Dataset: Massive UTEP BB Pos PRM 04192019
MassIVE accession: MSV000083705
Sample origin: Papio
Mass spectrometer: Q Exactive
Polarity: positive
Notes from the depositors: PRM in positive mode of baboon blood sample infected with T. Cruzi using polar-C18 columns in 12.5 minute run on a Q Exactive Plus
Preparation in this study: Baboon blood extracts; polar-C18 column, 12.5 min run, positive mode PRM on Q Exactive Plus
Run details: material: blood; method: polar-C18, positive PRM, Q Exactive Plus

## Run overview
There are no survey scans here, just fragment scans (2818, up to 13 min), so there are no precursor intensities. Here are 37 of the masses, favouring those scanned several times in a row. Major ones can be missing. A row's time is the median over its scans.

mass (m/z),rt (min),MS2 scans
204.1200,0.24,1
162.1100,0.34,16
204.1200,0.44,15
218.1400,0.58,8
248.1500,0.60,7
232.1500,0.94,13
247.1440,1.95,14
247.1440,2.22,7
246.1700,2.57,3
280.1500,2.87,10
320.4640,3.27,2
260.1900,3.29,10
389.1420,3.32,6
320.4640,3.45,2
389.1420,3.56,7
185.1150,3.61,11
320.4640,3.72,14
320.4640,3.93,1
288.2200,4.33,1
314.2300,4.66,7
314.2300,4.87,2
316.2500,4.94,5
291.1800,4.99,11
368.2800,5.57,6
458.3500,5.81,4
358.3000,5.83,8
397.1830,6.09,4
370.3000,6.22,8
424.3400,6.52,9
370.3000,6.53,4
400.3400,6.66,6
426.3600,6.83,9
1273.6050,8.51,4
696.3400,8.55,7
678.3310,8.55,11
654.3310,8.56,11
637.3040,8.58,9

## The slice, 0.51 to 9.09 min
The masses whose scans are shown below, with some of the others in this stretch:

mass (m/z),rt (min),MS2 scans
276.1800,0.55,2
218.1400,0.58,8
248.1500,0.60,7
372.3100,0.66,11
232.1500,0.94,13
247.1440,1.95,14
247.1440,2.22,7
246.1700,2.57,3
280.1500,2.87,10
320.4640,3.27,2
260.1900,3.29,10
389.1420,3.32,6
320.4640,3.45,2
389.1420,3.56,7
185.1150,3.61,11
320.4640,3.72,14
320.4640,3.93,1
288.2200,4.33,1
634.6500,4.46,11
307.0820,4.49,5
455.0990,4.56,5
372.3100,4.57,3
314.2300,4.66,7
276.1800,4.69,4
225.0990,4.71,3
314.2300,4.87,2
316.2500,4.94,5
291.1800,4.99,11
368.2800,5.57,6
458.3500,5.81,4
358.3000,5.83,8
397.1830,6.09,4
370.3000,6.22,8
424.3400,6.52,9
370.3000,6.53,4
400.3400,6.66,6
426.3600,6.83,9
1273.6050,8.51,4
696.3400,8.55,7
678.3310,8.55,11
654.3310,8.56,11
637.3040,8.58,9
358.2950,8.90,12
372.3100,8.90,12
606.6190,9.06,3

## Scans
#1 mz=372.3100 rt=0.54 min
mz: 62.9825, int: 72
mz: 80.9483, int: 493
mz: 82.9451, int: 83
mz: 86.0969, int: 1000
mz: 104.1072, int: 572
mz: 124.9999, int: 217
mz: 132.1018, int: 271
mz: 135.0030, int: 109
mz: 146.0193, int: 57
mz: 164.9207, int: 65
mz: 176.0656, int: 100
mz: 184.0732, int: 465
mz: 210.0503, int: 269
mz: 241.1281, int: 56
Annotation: Small ions: 104.1072 C5H14NO+, 86.0969 C5H12N+. No confident formula. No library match.

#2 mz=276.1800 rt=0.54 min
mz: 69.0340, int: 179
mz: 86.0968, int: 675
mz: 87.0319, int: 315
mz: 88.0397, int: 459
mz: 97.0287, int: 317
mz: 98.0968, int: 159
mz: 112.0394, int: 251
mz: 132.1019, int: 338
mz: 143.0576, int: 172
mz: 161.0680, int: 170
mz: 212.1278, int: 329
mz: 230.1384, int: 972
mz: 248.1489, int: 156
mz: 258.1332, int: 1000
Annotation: Likely inorganic or metal-containing ion. A better scan would help confirm this. (p = 0.78)

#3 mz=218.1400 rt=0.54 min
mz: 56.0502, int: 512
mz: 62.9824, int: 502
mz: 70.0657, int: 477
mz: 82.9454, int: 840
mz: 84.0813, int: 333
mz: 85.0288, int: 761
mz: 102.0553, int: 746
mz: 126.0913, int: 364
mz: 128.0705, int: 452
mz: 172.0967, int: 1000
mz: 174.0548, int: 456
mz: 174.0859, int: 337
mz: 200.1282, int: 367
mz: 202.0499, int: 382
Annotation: The ion is C10H20NO4+. A better scan would help confirm this. (p = 0.98).
Assigned peaks:
200.1282 = C10H18NO3+
172.0967 = C8H14NO3+
128.0705 = C6H10NO2+
126.0913 = C7H12NO+
102.0553 = C4H8NO2+
85.0288 = C4H5O2+
84.0813 = C5H10N+
70.0657 = C4H8N+
56.0502 = C3H6N+

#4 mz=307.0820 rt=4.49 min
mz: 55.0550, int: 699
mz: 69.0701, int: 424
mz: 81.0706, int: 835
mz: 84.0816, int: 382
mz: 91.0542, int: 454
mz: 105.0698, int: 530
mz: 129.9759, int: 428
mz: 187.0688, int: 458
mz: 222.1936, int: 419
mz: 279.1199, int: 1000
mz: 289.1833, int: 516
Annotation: Tentative composition C16H11N4O3+. The call may need more than this one scan.

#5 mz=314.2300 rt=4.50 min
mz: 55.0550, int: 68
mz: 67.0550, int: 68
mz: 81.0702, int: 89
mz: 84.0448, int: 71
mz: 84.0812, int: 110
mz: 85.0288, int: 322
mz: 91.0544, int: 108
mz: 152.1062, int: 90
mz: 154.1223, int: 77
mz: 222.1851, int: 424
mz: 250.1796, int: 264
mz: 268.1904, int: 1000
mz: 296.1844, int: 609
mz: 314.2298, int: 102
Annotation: Tentative composition C17H32NO4+. A better scan would help confirm this. (p = 0.51).
Assigned peaks:
314.2298 = C17H32NO4+ precursor
268.1904 = C15H26NO3+
250.1796 = C15H24NO2+
222.1851 = C14H24NO+
154.1223 = C9H16NO+
152.1062 = C9H14NO+
91.0544 = C7H7+
85.0288 = C4H5O2+
84.0812 = C5H10N+
84.0448 = C4H6NO+
81.0702 = C6H9+
67.0550 = C5H7+
55.0550 = C4H7+

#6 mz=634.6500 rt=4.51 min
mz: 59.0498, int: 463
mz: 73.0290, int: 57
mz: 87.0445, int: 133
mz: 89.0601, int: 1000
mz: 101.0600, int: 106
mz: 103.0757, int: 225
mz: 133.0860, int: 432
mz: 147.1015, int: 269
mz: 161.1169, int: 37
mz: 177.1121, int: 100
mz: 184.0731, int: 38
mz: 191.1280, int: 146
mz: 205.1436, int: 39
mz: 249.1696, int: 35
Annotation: Small ions: 89.0601 C4H9O2+, 87.0445 C4H7O2+, 73.0290 C3H5O2+, 59.0498 C3H7O+. No confident formula. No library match.

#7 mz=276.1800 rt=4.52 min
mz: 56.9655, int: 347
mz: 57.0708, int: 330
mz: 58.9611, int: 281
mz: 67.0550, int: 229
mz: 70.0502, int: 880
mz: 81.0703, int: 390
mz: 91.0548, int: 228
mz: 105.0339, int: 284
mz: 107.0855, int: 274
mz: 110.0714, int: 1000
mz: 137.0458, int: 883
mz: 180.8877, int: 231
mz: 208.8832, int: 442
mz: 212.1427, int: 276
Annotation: Tentative composition C13H26NO5+. The call may need more than this one scan. (p = 0.55).
Assigned peaks:
137.0458 = C4H9O5+
107.0855 = C8H11+
105.0339 = C7H5O+
91.0548 = C7H7+
81.0703 = C6H9+
67.0550 = C5H7+
57.0708 = C4H9+

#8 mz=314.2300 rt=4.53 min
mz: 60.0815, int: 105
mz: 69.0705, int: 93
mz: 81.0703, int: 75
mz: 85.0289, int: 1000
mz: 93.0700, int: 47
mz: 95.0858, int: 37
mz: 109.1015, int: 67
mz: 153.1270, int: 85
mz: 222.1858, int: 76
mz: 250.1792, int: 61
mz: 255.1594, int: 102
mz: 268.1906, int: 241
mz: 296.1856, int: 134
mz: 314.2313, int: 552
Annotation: Tentative composition C17H32NO4+. (p = 0.76).
Assigned peaks:
314.2313 = C17H32NO4+ precursor
268.1906 = C15H26NO3+
255.1594 = C14H23O4+
250.1792 = C15H24NO2+
222.1858 = C14H24NO+
153.1270 = C10H17O+
109.1015 = C8H13+
93.0700 = C7H9+
85.0289 = C4H5O2+
81.0703 = C6H9+
69.0705 = C5H9+
60.0815 = C3H10N+

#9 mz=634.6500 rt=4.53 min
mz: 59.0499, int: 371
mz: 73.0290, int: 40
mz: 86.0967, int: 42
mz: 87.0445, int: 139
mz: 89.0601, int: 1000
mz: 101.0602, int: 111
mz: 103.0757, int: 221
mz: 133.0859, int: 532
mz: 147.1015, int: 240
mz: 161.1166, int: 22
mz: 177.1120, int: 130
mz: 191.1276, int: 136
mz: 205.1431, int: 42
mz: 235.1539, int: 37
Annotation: Small ions: 89.0601 C4H9O2+, 87.0445 C4H7O2+, 59.0499 C3H7O+. No confident formula. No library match.

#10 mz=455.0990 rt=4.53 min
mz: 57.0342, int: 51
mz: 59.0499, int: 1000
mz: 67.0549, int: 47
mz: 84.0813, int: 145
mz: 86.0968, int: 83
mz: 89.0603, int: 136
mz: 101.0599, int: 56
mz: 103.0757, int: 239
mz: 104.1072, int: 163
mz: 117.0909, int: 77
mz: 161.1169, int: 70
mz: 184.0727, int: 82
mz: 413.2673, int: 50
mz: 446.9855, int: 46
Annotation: Small ions: 104.1072 C5H14NO+, 89.0603 C4H9O2+, 86.0968 C5H12N+, 84.0813 C5H10N+, 59.0499 C3H7O+, 57.0342 C3H5O+. No confident formula. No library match.

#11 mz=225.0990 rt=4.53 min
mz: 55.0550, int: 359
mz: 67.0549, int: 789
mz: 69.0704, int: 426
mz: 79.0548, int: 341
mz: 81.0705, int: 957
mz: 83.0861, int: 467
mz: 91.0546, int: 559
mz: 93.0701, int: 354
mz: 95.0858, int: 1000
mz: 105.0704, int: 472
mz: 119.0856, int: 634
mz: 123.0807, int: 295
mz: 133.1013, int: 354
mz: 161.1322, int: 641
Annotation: Small ions: 105.0704 C8H9+, 95.0858 C7H11+, 93.0701 C7H9+, 91.0546 C7H7+, 83.0861 C6H11+, 81.0705 C6H9+, 79.0548 C6H7+, 69.0704 C5H9+, 67.0549 C5H7+, 55.0550 C4H7+. No confident formula. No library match. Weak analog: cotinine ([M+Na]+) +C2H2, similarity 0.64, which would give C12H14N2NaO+.

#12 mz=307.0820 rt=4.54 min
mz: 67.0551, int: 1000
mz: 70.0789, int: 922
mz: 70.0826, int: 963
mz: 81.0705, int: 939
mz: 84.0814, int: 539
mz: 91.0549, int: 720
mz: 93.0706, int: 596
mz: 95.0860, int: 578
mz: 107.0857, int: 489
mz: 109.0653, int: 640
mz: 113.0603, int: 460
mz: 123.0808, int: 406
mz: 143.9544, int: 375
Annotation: Tentative composition C16H11N4O3+. The call may need more than this one scan.

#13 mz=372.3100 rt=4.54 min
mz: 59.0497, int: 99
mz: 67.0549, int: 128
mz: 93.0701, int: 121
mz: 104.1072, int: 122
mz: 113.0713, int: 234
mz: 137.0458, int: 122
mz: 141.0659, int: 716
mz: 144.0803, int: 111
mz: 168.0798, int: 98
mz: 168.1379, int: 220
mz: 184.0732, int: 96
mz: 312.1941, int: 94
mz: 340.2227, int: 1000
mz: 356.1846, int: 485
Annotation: Tentative composition C21H42NO4+. A better scan would help confirm this. Much of the strong signal is not assigned to this ion.

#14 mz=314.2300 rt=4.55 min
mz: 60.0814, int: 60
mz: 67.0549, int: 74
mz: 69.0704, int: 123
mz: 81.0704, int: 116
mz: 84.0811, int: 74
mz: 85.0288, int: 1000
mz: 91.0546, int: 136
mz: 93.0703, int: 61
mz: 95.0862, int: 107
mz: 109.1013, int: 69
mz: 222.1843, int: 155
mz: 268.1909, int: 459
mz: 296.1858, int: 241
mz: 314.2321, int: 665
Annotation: Tentative composition C17H32NO4+. (p = 0.76).
Assigned peaks:
314.2321 = C17H32NO4+ precursor
268.1909 = C15H26NO3+
222.1843 = C14H24NO+
109.1013 = C8H13+
95.0862 = C7H11+
93.0703 = C7H9+
91.0546 = C7H7+
85.0288 = C4H5O2+
84.0811 = C5H10N+
81.0704 = C6H9+
69.0704 = C5H9+
67.0549 = C5H7+
60.0814 = C3H10N+

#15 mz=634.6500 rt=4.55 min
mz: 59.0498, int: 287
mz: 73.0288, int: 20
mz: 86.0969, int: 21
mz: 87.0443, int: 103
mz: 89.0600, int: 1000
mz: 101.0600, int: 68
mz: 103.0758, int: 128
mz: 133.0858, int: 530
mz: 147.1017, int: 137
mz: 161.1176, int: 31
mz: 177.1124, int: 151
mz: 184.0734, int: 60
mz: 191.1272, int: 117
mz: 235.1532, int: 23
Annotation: Small ions: 89.0600 C4H9O2+, 87.0443 C4H7O2+, 59.0498 C3H7O+. No confident formula. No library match.

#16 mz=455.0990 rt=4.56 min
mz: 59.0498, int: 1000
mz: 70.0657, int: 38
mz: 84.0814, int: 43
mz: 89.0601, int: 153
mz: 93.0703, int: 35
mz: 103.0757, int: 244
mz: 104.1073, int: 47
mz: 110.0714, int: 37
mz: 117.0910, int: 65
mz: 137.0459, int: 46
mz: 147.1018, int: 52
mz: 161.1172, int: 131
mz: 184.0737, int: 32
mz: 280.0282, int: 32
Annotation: Small ions: 89.0601 C4H9O2+, 59.0498 C3H7O+. No confident formula. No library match.

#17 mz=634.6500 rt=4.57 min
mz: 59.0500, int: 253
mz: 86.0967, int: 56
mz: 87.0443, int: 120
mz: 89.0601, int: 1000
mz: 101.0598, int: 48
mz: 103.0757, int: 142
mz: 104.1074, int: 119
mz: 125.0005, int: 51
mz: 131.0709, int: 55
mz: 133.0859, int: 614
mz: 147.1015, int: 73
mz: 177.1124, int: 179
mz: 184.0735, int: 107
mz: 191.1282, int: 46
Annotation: Small ions: 104.1074 C5H14NO+, 89.0601 C4H9O2+, 87.0443 C4H7O2+, 86.0967 C5H12N+, 59.0500 C3H7O+. No confident formula. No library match.

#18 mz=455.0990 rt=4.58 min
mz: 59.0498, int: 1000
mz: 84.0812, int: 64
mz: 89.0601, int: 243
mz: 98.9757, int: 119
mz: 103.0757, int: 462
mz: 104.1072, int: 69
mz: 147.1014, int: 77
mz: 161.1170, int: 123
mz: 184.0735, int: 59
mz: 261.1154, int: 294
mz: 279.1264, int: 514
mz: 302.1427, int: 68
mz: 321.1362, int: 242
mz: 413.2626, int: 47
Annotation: Small ions: 104.1072 C5H14NO+, 89.0601 C4H9O2+, 84.0812 C5H10N+, 59.0498 C3H7O+. No confident formula. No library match.

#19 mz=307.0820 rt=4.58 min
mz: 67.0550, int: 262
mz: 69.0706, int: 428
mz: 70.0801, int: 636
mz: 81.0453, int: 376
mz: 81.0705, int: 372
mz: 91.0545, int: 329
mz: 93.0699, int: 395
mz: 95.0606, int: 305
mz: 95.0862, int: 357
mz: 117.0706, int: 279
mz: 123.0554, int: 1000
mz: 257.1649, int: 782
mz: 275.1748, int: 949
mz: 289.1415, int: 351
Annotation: Tentative composition C16H11N4O3+. The call may need more than this one scan.

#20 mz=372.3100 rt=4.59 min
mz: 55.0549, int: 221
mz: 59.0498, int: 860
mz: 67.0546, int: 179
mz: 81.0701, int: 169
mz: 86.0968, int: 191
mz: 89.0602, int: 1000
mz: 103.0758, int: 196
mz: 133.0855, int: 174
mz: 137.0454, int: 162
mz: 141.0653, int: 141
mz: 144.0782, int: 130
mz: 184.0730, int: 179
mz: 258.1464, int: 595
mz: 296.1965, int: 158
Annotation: Tentative composition C21H42NO4+. (p = 0.58).
Assigned peaks:
103.0758 = C5H11O2+
86.0968 = C5H12N+
81.0701 = C6H9+
67.0546 = C5H7+
59.0498 = C3H7O+
55.0549 = C4H7+

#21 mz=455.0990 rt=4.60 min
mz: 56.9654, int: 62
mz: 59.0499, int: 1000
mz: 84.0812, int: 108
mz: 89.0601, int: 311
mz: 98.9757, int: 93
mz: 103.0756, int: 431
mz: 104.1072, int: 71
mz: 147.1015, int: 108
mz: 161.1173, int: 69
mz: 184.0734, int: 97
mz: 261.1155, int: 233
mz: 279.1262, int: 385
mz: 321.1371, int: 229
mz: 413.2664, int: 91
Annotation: Small ions: 104.1072 C5H14NO+, 89.0601 C4H9O2+, 84.0812 C5H10N+, 59.0499 C3H7O+. No confident formula. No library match.

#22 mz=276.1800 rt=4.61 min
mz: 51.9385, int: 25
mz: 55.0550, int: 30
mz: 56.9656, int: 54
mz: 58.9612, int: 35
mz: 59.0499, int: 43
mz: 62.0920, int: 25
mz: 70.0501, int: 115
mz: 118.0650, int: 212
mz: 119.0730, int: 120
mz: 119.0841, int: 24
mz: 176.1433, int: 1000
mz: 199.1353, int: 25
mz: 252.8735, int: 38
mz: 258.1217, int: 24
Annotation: Tentative composition C13H26NO5+. A better scan would help confirm this. (p = 0.83).
Assigned peaks:
176.1433 = C12H18N+
118.0650 = C8H8N+
59.0499 = C3H7O+

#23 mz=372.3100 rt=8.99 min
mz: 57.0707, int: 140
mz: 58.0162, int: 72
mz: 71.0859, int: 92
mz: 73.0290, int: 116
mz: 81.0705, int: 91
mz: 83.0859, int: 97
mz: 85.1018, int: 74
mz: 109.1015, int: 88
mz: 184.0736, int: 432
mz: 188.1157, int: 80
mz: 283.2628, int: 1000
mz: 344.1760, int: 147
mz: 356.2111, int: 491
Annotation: Small ions: 109.1015 C8H13+, 85.1018 C6H13+, 83.0859 C6H11+, 81.0705 C6H9+, 73.0290 C3H5O2+, 71.0859 C5H11+, 57.0707 C4H9+. No confident formula. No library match.

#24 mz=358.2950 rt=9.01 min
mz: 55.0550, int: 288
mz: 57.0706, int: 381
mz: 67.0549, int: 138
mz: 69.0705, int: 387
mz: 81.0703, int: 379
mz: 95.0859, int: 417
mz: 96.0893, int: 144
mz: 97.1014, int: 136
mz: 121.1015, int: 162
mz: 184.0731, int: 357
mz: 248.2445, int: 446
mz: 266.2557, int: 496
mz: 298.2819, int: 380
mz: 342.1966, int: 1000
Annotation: Small ions: 121.1015 C9H13+, 97.1014 C7H13+, 95.0859 C7H11+, 81.0703 C6H9+, 69.0705 C5H9+, 67.0549 C5H7+, 57.0706 C4H9+, 55.0550 C4H7+. No confident formula. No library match.

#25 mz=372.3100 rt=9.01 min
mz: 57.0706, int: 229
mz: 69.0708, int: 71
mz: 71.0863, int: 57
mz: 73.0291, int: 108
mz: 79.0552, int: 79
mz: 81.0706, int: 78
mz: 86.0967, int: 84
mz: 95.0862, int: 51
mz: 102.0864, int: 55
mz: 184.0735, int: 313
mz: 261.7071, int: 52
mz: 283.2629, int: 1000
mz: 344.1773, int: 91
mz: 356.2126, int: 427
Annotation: Small ions: 95.0862 C7H11+, 86.0967 C5H12N+, 81.0706 C6H9+, 79.0552 C6H7+, 73.0291 C3H5O2+, 71.0863 C5H11+, 69.0708 C5H9+, 57.0706 C4H9+. No confident formula. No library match.

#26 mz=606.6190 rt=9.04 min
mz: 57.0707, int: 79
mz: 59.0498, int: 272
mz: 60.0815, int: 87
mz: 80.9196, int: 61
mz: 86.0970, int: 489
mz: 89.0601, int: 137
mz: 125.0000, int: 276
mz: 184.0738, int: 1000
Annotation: Small ions: 89.0601 C4H9O2+, 86.0970 C5H12N+, 60.0815 C3H10N+, 59.0498 C3H7O+, 57.0707 C4H9+. No confident formula. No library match.

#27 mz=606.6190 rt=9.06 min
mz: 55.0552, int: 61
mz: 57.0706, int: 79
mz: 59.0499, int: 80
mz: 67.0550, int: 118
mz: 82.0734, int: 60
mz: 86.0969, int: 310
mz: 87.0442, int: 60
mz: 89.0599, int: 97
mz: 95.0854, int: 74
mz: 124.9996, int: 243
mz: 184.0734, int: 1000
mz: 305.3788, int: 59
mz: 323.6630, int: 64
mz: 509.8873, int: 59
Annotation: Small ions: 89.0599 C4H9O2+, 87.0442 C4H7O2+, 86.0969 C5H12N+, 67.0550 C5H7+, 59.0499 C3H7O+, 57.0706 C4H9+, 55.0552 C4H7+. No confident formula. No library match.

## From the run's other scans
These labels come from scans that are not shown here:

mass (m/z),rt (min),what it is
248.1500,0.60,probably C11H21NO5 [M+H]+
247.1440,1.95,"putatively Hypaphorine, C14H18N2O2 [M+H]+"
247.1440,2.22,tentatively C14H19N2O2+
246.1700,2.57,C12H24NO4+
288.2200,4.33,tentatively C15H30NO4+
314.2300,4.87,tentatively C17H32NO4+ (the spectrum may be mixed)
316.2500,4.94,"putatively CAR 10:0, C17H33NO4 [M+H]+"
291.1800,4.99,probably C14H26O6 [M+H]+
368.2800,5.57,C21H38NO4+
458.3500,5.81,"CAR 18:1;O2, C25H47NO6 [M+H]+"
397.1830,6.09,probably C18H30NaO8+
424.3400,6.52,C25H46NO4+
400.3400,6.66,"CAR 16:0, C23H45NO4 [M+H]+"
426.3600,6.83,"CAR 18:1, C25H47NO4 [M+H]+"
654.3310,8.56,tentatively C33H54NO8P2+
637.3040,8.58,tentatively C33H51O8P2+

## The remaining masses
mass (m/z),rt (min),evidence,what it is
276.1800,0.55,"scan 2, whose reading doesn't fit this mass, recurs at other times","unassigned (perhaps background, or a peak's tail)"
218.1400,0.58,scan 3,probably C10H20NO4+
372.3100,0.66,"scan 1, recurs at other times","unassigned (perhaps background, or a peak's tail)"
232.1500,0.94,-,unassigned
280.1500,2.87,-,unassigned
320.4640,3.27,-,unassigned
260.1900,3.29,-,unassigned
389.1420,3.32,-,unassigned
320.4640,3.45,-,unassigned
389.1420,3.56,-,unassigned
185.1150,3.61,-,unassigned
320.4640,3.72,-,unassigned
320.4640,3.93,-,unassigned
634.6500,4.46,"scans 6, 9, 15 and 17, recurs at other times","unassigned (perhaps background, or a peak's tail)"
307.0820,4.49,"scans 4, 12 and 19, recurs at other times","tentatively C16H11N4O3+ (perhaps background, or a peak's tail)"
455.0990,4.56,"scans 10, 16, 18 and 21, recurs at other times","unassigned (perhaps background, or a peak's tail)"
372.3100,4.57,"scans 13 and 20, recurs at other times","tentatively C21H42NO4+ (the spectrum may be mixed) (perhaps background, or a peak's tail)"
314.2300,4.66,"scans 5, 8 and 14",tentatively C17H32NO4+
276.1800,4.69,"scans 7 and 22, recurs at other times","tentatively C13H26NO5+ (perhaps background, or a peak's tail)"
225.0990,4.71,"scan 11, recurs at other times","unassigned (perhaps background, or a peak's tail)"
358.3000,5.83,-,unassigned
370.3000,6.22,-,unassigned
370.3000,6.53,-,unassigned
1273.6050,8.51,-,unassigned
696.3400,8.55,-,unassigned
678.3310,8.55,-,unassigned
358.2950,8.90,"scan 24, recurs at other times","unassigned (perhaps background, or a peak's tail)"
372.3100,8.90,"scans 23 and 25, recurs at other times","unassigned (perhaps background, or a peak's tail)"
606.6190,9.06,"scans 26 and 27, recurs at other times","unassigned (perhaps background, or a peak's tail)"